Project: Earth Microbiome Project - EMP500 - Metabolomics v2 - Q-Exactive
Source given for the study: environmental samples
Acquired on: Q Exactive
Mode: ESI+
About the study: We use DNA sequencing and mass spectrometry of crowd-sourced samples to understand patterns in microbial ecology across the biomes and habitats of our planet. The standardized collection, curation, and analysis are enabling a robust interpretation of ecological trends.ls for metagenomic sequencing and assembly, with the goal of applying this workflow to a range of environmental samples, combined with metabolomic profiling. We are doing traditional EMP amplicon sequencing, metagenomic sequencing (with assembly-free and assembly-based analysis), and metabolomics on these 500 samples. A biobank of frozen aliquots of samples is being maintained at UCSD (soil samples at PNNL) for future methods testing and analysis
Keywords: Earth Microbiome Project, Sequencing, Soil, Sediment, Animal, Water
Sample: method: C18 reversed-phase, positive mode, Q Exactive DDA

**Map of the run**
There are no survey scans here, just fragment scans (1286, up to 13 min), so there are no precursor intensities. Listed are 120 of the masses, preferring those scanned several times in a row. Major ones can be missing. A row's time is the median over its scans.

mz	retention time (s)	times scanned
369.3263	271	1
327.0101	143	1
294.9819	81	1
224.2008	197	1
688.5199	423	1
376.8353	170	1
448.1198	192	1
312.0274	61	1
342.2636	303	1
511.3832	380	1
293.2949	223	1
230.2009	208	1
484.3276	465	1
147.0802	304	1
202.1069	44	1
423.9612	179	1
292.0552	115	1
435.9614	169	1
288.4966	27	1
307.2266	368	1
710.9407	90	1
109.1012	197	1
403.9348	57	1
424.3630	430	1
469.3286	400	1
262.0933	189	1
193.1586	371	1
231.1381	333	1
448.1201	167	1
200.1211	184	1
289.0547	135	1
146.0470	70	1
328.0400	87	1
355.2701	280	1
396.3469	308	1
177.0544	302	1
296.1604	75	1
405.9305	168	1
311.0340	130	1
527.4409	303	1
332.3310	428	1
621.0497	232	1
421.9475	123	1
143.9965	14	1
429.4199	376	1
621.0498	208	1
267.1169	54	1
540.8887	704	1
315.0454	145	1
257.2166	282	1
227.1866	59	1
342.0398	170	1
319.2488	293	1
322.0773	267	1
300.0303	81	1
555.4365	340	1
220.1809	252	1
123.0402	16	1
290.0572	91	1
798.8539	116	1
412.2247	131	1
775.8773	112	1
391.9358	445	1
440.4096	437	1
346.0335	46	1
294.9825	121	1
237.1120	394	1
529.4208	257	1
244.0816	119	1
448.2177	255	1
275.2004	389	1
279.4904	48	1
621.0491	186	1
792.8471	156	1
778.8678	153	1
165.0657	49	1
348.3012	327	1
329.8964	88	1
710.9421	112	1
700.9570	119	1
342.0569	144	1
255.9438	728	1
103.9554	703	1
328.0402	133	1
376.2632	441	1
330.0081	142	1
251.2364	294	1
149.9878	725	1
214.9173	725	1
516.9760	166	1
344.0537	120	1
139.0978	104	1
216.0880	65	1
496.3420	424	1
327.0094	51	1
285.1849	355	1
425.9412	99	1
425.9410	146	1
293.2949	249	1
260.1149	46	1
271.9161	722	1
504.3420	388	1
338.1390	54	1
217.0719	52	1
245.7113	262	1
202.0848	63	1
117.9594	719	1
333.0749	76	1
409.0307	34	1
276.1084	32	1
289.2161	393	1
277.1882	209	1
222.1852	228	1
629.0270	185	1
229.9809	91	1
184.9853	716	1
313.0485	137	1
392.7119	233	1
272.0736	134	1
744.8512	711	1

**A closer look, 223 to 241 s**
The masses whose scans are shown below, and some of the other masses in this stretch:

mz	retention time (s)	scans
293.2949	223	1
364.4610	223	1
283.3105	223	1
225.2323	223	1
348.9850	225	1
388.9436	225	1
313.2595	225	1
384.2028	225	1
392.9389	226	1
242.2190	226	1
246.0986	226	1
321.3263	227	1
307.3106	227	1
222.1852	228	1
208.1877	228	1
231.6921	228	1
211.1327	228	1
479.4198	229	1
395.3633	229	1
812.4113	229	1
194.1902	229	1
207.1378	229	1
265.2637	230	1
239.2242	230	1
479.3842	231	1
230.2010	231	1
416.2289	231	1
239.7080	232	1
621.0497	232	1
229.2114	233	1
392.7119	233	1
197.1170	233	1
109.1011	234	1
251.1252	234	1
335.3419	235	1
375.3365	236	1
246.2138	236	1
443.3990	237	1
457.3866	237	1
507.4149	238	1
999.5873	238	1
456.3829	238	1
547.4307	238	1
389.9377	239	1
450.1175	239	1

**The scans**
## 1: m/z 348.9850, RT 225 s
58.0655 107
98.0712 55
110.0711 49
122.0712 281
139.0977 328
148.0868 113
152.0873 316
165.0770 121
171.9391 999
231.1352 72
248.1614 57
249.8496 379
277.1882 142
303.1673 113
Low-mass fragments fit 148.0868 C8H10N3+, 139.0977 C6H11N4+, 122.0712 C6H8N3+, 98.0712 C4H8N3+, 58.0655 C3H8N+.

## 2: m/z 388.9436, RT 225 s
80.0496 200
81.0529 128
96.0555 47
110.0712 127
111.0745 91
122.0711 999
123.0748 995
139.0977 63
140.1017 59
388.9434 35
Low-mass fragments fit 139.0977 C6H11N4+, 122.0711 C6H8N3+, 110.0712 C5H8N3+, 80.0496 C5H6N+.

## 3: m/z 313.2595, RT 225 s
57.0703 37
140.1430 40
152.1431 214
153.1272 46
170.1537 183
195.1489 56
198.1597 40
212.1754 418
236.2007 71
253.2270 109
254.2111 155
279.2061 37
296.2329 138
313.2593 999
C16H33N4O2+; most likely C16H32N4O2 as [M+H]+. No structure assigned.
Peak assignments:
- m/z 313.2593 C16H33N4O2+ (precursor)
- m/z 296.2329 C16H30N3O2+ (NH3 lost)
- m/z 254.2111 C15H28NO2+ (CH5N3 lost)
- m/z 253.2270 C15H29N2O+ (CH4N2O lost)
- m/z 236.2007 C15H26NO+ (CH7N3O lost)
- m/z 212.1754 C11H22N3O+ (C5H11NO lost)
- m/z 198.1597 C10H20N3O+ (C6H13NO lost)
- m/z 195.1489 C11H19N2O+ (C5H14N2O lost)
- m/z 170.1537 C10H20NO+ (C6H13N3O lost)
- m/z 153.1272 C10H17O+ (C6H16N4O lost)
- m/z 152.1431 C10H18N+ (C6H15N3O2 lost)
- m/z 140.1430 C9H18N+ (C7H15N3O2 lost)
- m/z 57.0703 C4H9+

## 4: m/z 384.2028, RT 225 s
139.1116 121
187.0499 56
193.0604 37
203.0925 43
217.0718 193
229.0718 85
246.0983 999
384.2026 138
Low-mass fragments fit 139.1116 C9H15O+. Candidate ion formulas, none certain: C20H34NO2S2+, score 0.12.

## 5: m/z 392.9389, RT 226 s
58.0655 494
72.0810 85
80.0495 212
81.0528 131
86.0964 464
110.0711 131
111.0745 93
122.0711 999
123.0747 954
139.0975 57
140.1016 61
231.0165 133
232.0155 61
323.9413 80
Low-mass fragments fit 139.0975 C6H11N4+, 122.0711 C6H8N3+, 110.0711 C5H8N3+, 86.0964 C5H12N+, 80.0495 C5H6N+, 72.0810 C4H10N+, 58.0655 C3H8N+. Possible markers: 86.0964 (leucine or isoleucine immonium).

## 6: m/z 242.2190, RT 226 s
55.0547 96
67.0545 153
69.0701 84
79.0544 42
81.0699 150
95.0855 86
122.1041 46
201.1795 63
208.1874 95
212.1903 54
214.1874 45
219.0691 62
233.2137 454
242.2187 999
Unknown.

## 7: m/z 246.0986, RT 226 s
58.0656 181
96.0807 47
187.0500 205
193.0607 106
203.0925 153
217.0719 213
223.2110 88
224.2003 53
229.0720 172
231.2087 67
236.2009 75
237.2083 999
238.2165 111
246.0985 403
C11H12N5O2+; most likely C11H11N5O2 as [M+H]+. No structure assigned.

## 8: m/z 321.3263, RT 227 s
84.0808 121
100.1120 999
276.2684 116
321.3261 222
C21H41N2+; most likely C21H40N2 as [M+H]+. No structure assigned.
Peak assignments:
- m/z 321.3261 C21H41N2+ (precursor)
- m/z 276.2684 C19H34N+ (C2H7N lost)
- m/z 100.1120 C6H14N+
- m/z 84.0808 C5H10N+

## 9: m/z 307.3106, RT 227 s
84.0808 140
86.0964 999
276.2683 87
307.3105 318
Composition C20H39N2+; not identified further.
Peak assignments:
- m/z 307.3105 C20H39N2+ (precursor)
- m/z 276.2683 C19H34N+ (CH5N lost)
- m/z 86.0964 C5H12N+
- m/z 84.0808 C5H10N+

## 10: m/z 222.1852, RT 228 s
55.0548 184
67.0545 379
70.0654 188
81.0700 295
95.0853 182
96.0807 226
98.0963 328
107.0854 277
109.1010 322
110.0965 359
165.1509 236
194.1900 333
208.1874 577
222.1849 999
Composition C14H24NO+; not identified further.
Peak assignments:
- m/z 222.1849 C14H24NO+ (precursor)
- m/z 194.1900 C13H24N+ (CO lost)
- m/z 110.0965 C7H12N+ (C7H12O lost)
- m/z 109.1010 C8H13+ (C6H11NO lost)
- m/z 107.0854 C8H11+ (C6H13NO lost)
- m/z 98.0963 C6H12N+ (C8H12O lost)
- m/z 96.0807 C6H10N+ (C8H14O lost)
- m/z 95.0853 C7H11+ (C7H13NO lost)
- m/z 81.0700 C6H9+ (C8H15NO lost)
- m/z 70.0654 C4H8N+ (C10H16O lost)
- m/z 67.0545 C5H7+ (C9H17NO lost)
- m/z 55.0548 C4H7+ (C10H17NO lost)

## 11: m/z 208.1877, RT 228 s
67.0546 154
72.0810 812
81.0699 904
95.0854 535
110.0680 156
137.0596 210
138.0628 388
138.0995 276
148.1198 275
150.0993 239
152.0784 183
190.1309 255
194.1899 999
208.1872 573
No confident match or formula.

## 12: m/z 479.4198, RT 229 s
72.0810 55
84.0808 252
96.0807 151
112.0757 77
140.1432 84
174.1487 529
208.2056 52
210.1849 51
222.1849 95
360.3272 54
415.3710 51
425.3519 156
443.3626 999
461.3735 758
Low-mass fragments fit 174.1487 C9H20NO2+, 140.1432 C9H18N+, 112.0757 C6H10NO+, 96.0807 C6H10N+, 84.0808 C5H10N+, 72.0810 C4H10N+. Possible markers: 84.0808 (lysine or pipecolate immonium).

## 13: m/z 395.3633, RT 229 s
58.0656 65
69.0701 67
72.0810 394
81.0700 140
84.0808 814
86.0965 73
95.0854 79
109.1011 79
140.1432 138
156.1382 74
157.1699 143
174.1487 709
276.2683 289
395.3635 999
Ion formula probably C24H47N2O2+.
Peak assignments:
- m/z 395.3635 C24H47N2O2+ (precursor)
- m/z 276.2683 C19H34N+ (C5H13NO2 lost)
- m/z 174.1487 C9H20NO2+
- m/z 157.1699 C9H21N2+
- m/z 156.1382 C9H18NO+
- m/z 140.1432 C9H18N+
- m/z 109.1011 C8H13+
- m/z 95.0854 C7H11+
- m/z 86.0965 C5H12N+
- m/z 84.0808 C5H10N+
- m/z 81.0700 C6H9+
- m/z 72.0810 C4H10N+
- m/z 69.0701 C5H9+
- m/z 58.0656 C3H8N+

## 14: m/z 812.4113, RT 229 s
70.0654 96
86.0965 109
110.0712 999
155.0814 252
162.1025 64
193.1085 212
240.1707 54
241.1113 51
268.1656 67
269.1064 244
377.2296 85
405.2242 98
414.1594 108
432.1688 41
Low-mass fragments fit 162.1025 C9H12N3+, 155.0814 C7H11N2O2+, 110.0712 C5H8N3+, 86.0965 C5H12N+, 70.0654 C4H8N+. Possible markers: 110.0712 (histidine immonium).

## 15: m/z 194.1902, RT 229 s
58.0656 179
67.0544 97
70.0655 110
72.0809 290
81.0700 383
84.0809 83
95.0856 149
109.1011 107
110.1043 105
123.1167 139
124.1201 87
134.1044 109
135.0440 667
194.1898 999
Composition C13H24N+; not identified further.
Peak assignments:
- m/z 194.1898 C13H24N+ (precursor)
- m/z 123.1167 C9H15+ (C4H9N lost)
- m/z 109.1011 C8H13+ (C5H11N lost)
- m/z 95.0856 C7H11+ (C6H13N lost)
- m/z 84.0809 C5H10N+ (C8H14 lost)
- m/z 81.0700 C6H9+ (C7H15N lost)
- m/z 72.0809 C4H10N+ (C9H14 lost)
- m/z 70.0655 C4H8N+ (C9H16 lost)
- m/z 67.0544 C5H7+ (C8H17N lost)
- m/z 58.0656 C3H8N+ (C10H16 lost)
Chance of each structure for C13H23N [M+H]+:
- 1-azabicyclo[4.4.4]tetradec-5-ene, C1=C2CCCCN(CCC1)CCCC2 (0.11)
- N-[(2E)-3,7-dimethylocta-2,6-dienyl]cyclopropanamine, CC(C)=CCCC(C)=CCNC1CC1 (0.04)
- something else (0.85)

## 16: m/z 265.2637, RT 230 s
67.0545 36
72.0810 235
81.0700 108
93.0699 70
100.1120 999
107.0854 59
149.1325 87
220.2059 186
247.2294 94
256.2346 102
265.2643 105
C17H33N2+; most likely C17H32N2 as [M+H]+. No structure assigned.
Peak assignments:
- m/z 265.2643 C17H33N2+ (precursor)
- m/z 220.2059 C15H26N+ (C2H7N lost)
- m/z 149.1325 C11H17+ (C6H16N2 lost)
- m/z 107.0854 C8H11+ (C9H22N2 lost)
- m/z 100.1120 C6H14N+ (C11H19N lost)
- m/z 93.0699 C7H9+ (C10H24N2 lost)
- m/z 81.0700 C6H9+ (C11H24N2 lost)
- m/z 72.0810 C4H10N+ (C13H23N lost)

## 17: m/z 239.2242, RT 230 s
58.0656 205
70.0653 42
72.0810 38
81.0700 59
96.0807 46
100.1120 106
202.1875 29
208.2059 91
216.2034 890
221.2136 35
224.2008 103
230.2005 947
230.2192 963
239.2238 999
Low-mass fragments fit 100.1120 C6H14N+, 58.0656 C3H8N+.

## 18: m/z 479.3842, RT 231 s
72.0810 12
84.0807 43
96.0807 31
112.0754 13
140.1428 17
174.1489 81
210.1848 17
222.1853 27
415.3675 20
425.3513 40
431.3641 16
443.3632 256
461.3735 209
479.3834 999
C28H51N2O4+; most likely C28H50N2O4 as [M+H]+. No structure assigned.
Peak assignments:
- m/z 479.3834 C28H51N2O4+ (precursor)
- m/z 461.3735 C28H49N2O3+ (H2O lost)
- m/z 443.3632 C28H47N2O2+ (2 H2O lost)
- m/z 431.3641 C27H47N2O2+ (CH4O2 lost)
- m/z 425.3513 C28H45N2O+ (3 H2O lost)
- m/z 415.3675 C27H47N2O+ (CH2O2 + H2O lost)
- m/z 222.1853 C14H24NO+
- m/z 210.1848 C13H24NO+
- m/z 174.1489 C9H20NO2+
- m/z 140.1428 C9H18N+
- m/z 112.0754 C6H10NO+
- m/z 96.0807 C6H10N+
- m/z 84.0807 C5H10N+
- m/z 72.0810 C4H10N+

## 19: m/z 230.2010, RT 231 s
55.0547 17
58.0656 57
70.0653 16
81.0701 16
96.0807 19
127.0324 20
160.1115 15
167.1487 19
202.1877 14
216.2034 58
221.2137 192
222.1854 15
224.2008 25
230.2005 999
Unknown.

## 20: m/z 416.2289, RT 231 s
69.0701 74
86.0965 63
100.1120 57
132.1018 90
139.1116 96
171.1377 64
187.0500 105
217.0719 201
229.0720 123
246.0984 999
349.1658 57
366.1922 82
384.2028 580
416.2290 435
C21H30N5O4+; most likely C21H29N5O4 as [M+H]+. No structure assigned.
Peak assignments:
- m/z 416.2290 C21H30N5O4+ (precursor)
- m/z 384.2028 C20H26N5O3+ (CH4O lost)
- m/z 366.1922 C20H24N5O2+
- m/z 349.1658 C20H21N4O2+
- m/z 246.0984 C11H12N5O2+ (C10H18O2 lost)
- m/z 229.0720 C11H9N4O2+ (C10H21NO2 lost)
- m/z 217.0719 C10H9N4O2+ (C11H21NO2 lost)
- m/z 187.0500 C10H7N2O2+
- m/z 171.1377 C10H19O2+
- m/z 139.1116 C9H15O+
- m/z 132.1018 C6H14NO2+
- m/z 100.1120 C6H14N+
- m/z 86.0965 C5H12N+
- m/z 69.0701 C5H9+

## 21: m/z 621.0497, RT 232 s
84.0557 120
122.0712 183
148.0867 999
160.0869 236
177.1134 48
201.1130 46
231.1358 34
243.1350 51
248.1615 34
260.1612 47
Low-mass fragments fit 160.0869 C9H10N3+, 148.0867 C8H10N3+, 122.0712 C6H8N3+, 84.0557 C3H6N3+.

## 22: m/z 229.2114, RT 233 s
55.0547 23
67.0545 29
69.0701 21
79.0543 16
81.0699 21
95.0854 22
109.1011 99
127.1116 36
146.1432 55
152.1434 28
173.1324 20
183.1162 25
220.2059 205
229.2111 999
Unassigned.

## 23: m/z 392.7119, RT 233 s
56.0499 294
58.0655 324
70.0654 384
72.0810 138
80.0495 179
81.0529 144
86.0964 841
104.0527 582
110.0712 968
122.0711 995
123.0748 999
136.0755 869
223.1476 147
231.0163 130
Low-mass fragments fit 136.0755 C8H10NO+, 122.0711 C6H8N3+, 110.0712 C5H8N3+, 86.0964 C5H12N+, 80.0495 C5H6N+, 72.0810 C4H10N+, 70.0654 C4H8N+, 58.0655 C3H8N+, 56.0499 C3H6N+. Possible markers: 136.0755 (tyrosine immonium), 110.0712 (histidine immonium), 86.0964 (leucine or isoleucine immonium).

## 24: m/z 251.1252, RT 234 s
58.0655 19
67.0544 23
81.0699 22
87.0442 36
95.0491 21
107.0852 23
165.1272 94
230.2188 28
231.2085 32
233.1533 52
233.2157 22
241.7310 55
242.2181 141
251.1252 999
Low-mass fragments fit 165.1272 C11H17O+, 107.0852 C8H11+, 95.0491 C6H7O+, 87.0442 C4H7O2+, 81.0699 C6H9+, 67.0544 C5H7+, 58.0655 C3H8N+.

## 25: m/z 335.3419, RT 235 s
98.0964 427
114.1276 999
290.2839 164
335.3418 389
Composition C22H43N2+; not identified further.
Peak assignments:
- m/z 335.3418 C22H43N2+ (precursor)
- m/z 290.2839 C20H36N+ (C2H7N lost)
- m/z 114.1276 C7H16N+
- m/z 98.0964 C6H12N+

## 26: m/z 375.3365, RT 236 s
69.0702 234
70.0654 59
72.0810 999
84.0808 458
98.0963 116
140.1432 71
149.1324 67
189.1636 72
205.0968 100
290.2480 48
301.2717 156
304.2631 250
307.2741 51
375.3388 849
C24H43N2O+; most likely C24H42N2O as [M+H]+. No structure assigned.
Peak assignments:
- m/z 375.3388 C24H43N2O+ (precursor)
- m/z 307.2741 C19H35N2O+ (C5H8 lost)
- m/z 304.2631 C20H34NO+ (C4H9N lost)
- m/z 290.2480 C19H32NO+ (C5H11N lost)
- m/z 189.1636 C14H21+ (C10H22N2O lost)
- m/z 149.1324 C11H17+
- m/z 140.1432 C9H18N+
- m/z 98.0963 C6H12N+
- m/z 84.0808 C5H10N+
- m/z 72.0810 C4H10N+
- m/z 70.0654 C4H8N+
- m/z 69.0702 C5H9+

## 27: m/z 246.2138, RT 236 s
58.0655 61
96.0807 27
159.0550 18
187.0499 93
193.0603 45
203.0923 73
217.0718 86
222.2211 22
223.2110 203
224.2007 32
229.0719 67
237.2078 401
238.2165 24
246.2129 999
No confident match or formula.

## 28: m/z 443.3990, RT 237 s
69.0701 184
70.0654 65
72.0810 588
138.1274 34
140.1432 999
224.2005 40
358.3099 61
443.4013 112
[M+H]+ of C29H50N2O; a weak lead is CC(C)=CCNCCCCN(CC=C(C)C)CC1C(C)=CCC2C(C)(C)C(=O)CCC12C or something close to it.
Peak assignments:
- m/z 443.4013 C29H51N2O+ (precursor)
- m/z 358.3099 C24H40NO+ (C5H11N lost)
- m/z 224.2005 C14H26NO+
- m/z 140.1432 C9H18N+
- m/z 72.0810 C4H10N+
- m/z 70.0654 C4H8N+
- m/z 69.0701 C5H9+
Chance of each structure for C29H50N2O [M+H]+:
- CC(C)=CCNCCCCN(CC=C(C)C)CC1C(C)=CCC2C(C)(C)C(=O)CCC12C (0.33)
- something else (0.67)

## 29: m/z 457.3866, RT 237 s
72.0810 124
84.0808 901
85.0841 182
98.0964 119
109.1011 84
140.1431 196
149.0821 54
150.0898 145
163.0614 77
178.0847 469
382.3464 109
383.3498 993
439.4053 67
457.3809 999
Ion formula probably C30H50NO2+. The selected precursor is its M+1 isotope peak.

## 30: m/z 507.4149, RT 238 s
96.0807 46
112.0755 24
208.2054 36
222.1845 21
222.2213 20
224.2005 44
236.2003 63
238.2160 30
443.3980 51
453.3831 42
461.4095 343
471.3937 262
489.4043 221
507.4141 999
C30H55N2O4+; most likely C30H54N2O4 as [M+H]+. No structure assigned.
Peak assignments:
- m/z 507.4141 C30H55N2O4+ (precursor)
- m/z 489.4043 C30H53N2O3+ (H2O lost)
- m/z 471.3937 C30H51N2O2+ (2 H2O lost)
- m/z 461.4095 C29H53N2O2+ (CH2O2 lost)
- m/z 453.3831 C30H49N2O+ (3 H2O lost)
- m/z 443.3980 C29H51N2O+ (CH2O2 + H2O lost)
- m/z 238.2160 C15H28NO+
- m/z 236.2003 C15H26NO+
- m/z 224.2005 C14H26NO+
- m/z 222.2213 C15H28N+
- m/z 222.1845 C14H24NO+
- m/z 208.2054 C14H26N+
- m/z 112.0755 C6H10NO+
- m/z 96.0807 C6H10N+
Chance of each structure for C30H54N2O4 [M+H]+:
- CC1CN2CCCCC3(O)CCCCCCC4CCN5CCCC(O)(CCCCCCC1OC23)C5O4 (in silico) (0.09)
- CC1CN2CCCC3CCCCCCC4OC5N(CCCC5(O)CCCCCCC1OC32)CC4CO (in silico) (0.04)
- CC1CCCCCCC2CCN3CCCC(O)(CCCCCCC4CCN5CCCC1(O)C5O4)C3O2 (in silico) (0.04)
- something else (0.83)

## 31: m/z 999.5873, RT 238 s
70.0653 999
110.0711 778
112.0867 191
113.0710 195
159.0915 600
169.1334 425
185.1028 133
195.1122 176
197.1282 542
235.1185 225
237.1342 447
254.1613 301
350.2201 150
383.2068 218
Low-mass fragments fit 169.1334 C9H17N2O+, 159.0915 C10H11N2+, 113.0710 C5H9N2O+, 112.0867 C5H10N3+, 110.0711 C5H8N3+, 70.0653 C4H8N+. Possible markers: 159.0915 (tryptophan immonium), 110.0711 (histidine immonium), 70.0653 (proline immonium).

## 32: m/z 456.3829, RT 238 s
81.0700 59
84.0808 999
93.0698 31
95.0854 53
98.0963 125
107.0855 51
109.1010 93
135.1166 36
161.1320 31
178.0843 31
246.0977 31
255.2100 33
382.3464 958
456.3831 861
Ion formula probably C30H50NO2+.
Peak assignments:
- m/z 456.3831 C30H50NO2+ (precursor)
- m/z 382.3464 C27H44N+ (C3H6O2 lost)
- m/z 109.1010 C8H13+
- m/z 107.0855 C8H11+
- m/z 98.0963 C6H12N+
- m/z 95.0854 C7H11+
- m/z 84.0808 C5H10N+
- m/z 81.0700 C6H9+

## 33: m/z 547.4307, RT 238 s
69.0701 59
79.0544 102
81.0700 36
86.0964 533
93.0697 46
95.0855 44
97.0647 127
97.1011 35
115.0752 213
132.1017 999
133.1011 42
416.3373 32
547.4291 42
Candidate ion formulas, none certain: C29H59N2O7+, score 0.50. Under C29H59N2O7+: assigned product ions: 133.1011 C10H13+, 132.1017 C6H14NO2+, 115.0752 C6H11O2+, 97.0647 C6H9O+, 95.0855 C7H11+, 93.0697 C7H9+, 86.0964 C5H12N+, 79.0544 C6H7+, 69.0701 C5H9+.

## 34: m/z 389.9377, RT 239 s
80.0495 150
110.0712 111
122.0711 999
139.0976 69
Low-mass fragments fit 139.0976 C6H11N4+, 122.0711 C6H8N3+, 110.0712 C5H8N3+, 80.0495 C5H6N+.

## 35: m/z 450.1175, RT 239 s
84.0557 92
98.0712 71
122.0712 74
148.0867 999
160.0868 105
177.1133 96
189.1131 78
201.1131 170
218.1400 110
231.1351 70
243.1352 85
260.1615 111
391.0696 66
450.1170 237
Low-mass fragments fit 160.0868 C9H10N3+, 148.0867 C8H10N3+, 122.0712 C6H8N3+, 98.0712 C4H8N3+, 84.0557 C3H6N3+. Candidate ion formulas, none certain: C17H20N7O6S+, score 0.14.

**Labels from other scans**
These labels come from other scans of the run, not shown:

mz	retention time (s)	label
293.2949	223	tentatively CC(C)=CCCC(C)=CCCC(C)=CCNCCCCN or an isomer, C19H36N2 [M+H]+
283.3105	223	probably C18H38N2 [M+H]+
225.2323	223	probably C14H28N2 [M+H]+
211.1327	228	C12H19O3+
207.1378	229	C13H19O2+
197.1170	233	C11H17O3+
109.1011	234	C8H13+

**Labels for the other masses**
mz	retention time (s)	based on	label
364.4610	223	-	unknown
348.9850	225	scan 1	unknown
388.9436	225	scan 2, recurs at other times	unknown (perhaps background, or a peak's tail)
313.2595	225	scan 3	probably C16H32N4O2 [M+H]+
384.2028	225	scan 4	unknown
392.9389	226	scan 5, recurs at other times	unknown (perhaps background, or a peak's tail)
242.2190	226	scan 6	unknown
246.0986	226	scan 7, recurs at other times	probably C11H11N5O2 [M+H]+ (perhaps background, or a peak's tail)
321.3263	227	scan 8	probably C21H40N2 [M+H]+
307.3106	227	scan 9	C20H39N2+
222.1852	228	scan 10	C14H24NO+
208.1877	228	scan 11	unknown
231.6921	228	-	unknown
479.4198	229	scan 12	unknown
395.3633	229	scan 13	tentatively C24H47N2O2+
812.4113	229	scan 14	unknown
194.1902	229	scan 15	C13H24N+
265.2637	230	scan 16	probably C17H32N2 [M+H]+
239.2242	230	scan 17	unknown
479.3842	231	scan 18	probably C28H50N2O4 [M+H]+
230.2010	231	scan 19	unknown
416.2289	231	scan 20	probably C21H29N5O4 [M+H]+
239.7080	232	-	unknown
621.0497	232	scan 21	unknown
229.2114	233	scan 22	unknown
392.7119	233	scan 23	unknown
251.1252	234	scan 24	unknown
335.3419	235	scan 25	C22H43N2+
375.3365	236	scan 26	probably C24H42N2O [M+H]+
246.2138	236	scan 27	unknown
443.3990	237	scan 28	tentatively CC(C)=CCNCCCCN(CC=C(C)C)CC1C(C)=CCC2C(C)(C)C(=O)CCC12C or an isomer, C29H50N2O [M+H]+
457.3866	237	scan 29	perhaps an isotope peak of C30H50NO2+
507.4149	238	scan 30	probably C30H54N2O4 [M+H]+
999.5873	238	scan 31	unknown
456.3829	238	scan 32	tentatively C30H50NO2+
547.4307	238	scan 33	unknown
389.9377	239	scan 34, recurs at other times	unknown (perhaps background, or a peak's tail)
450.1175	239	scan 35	unknown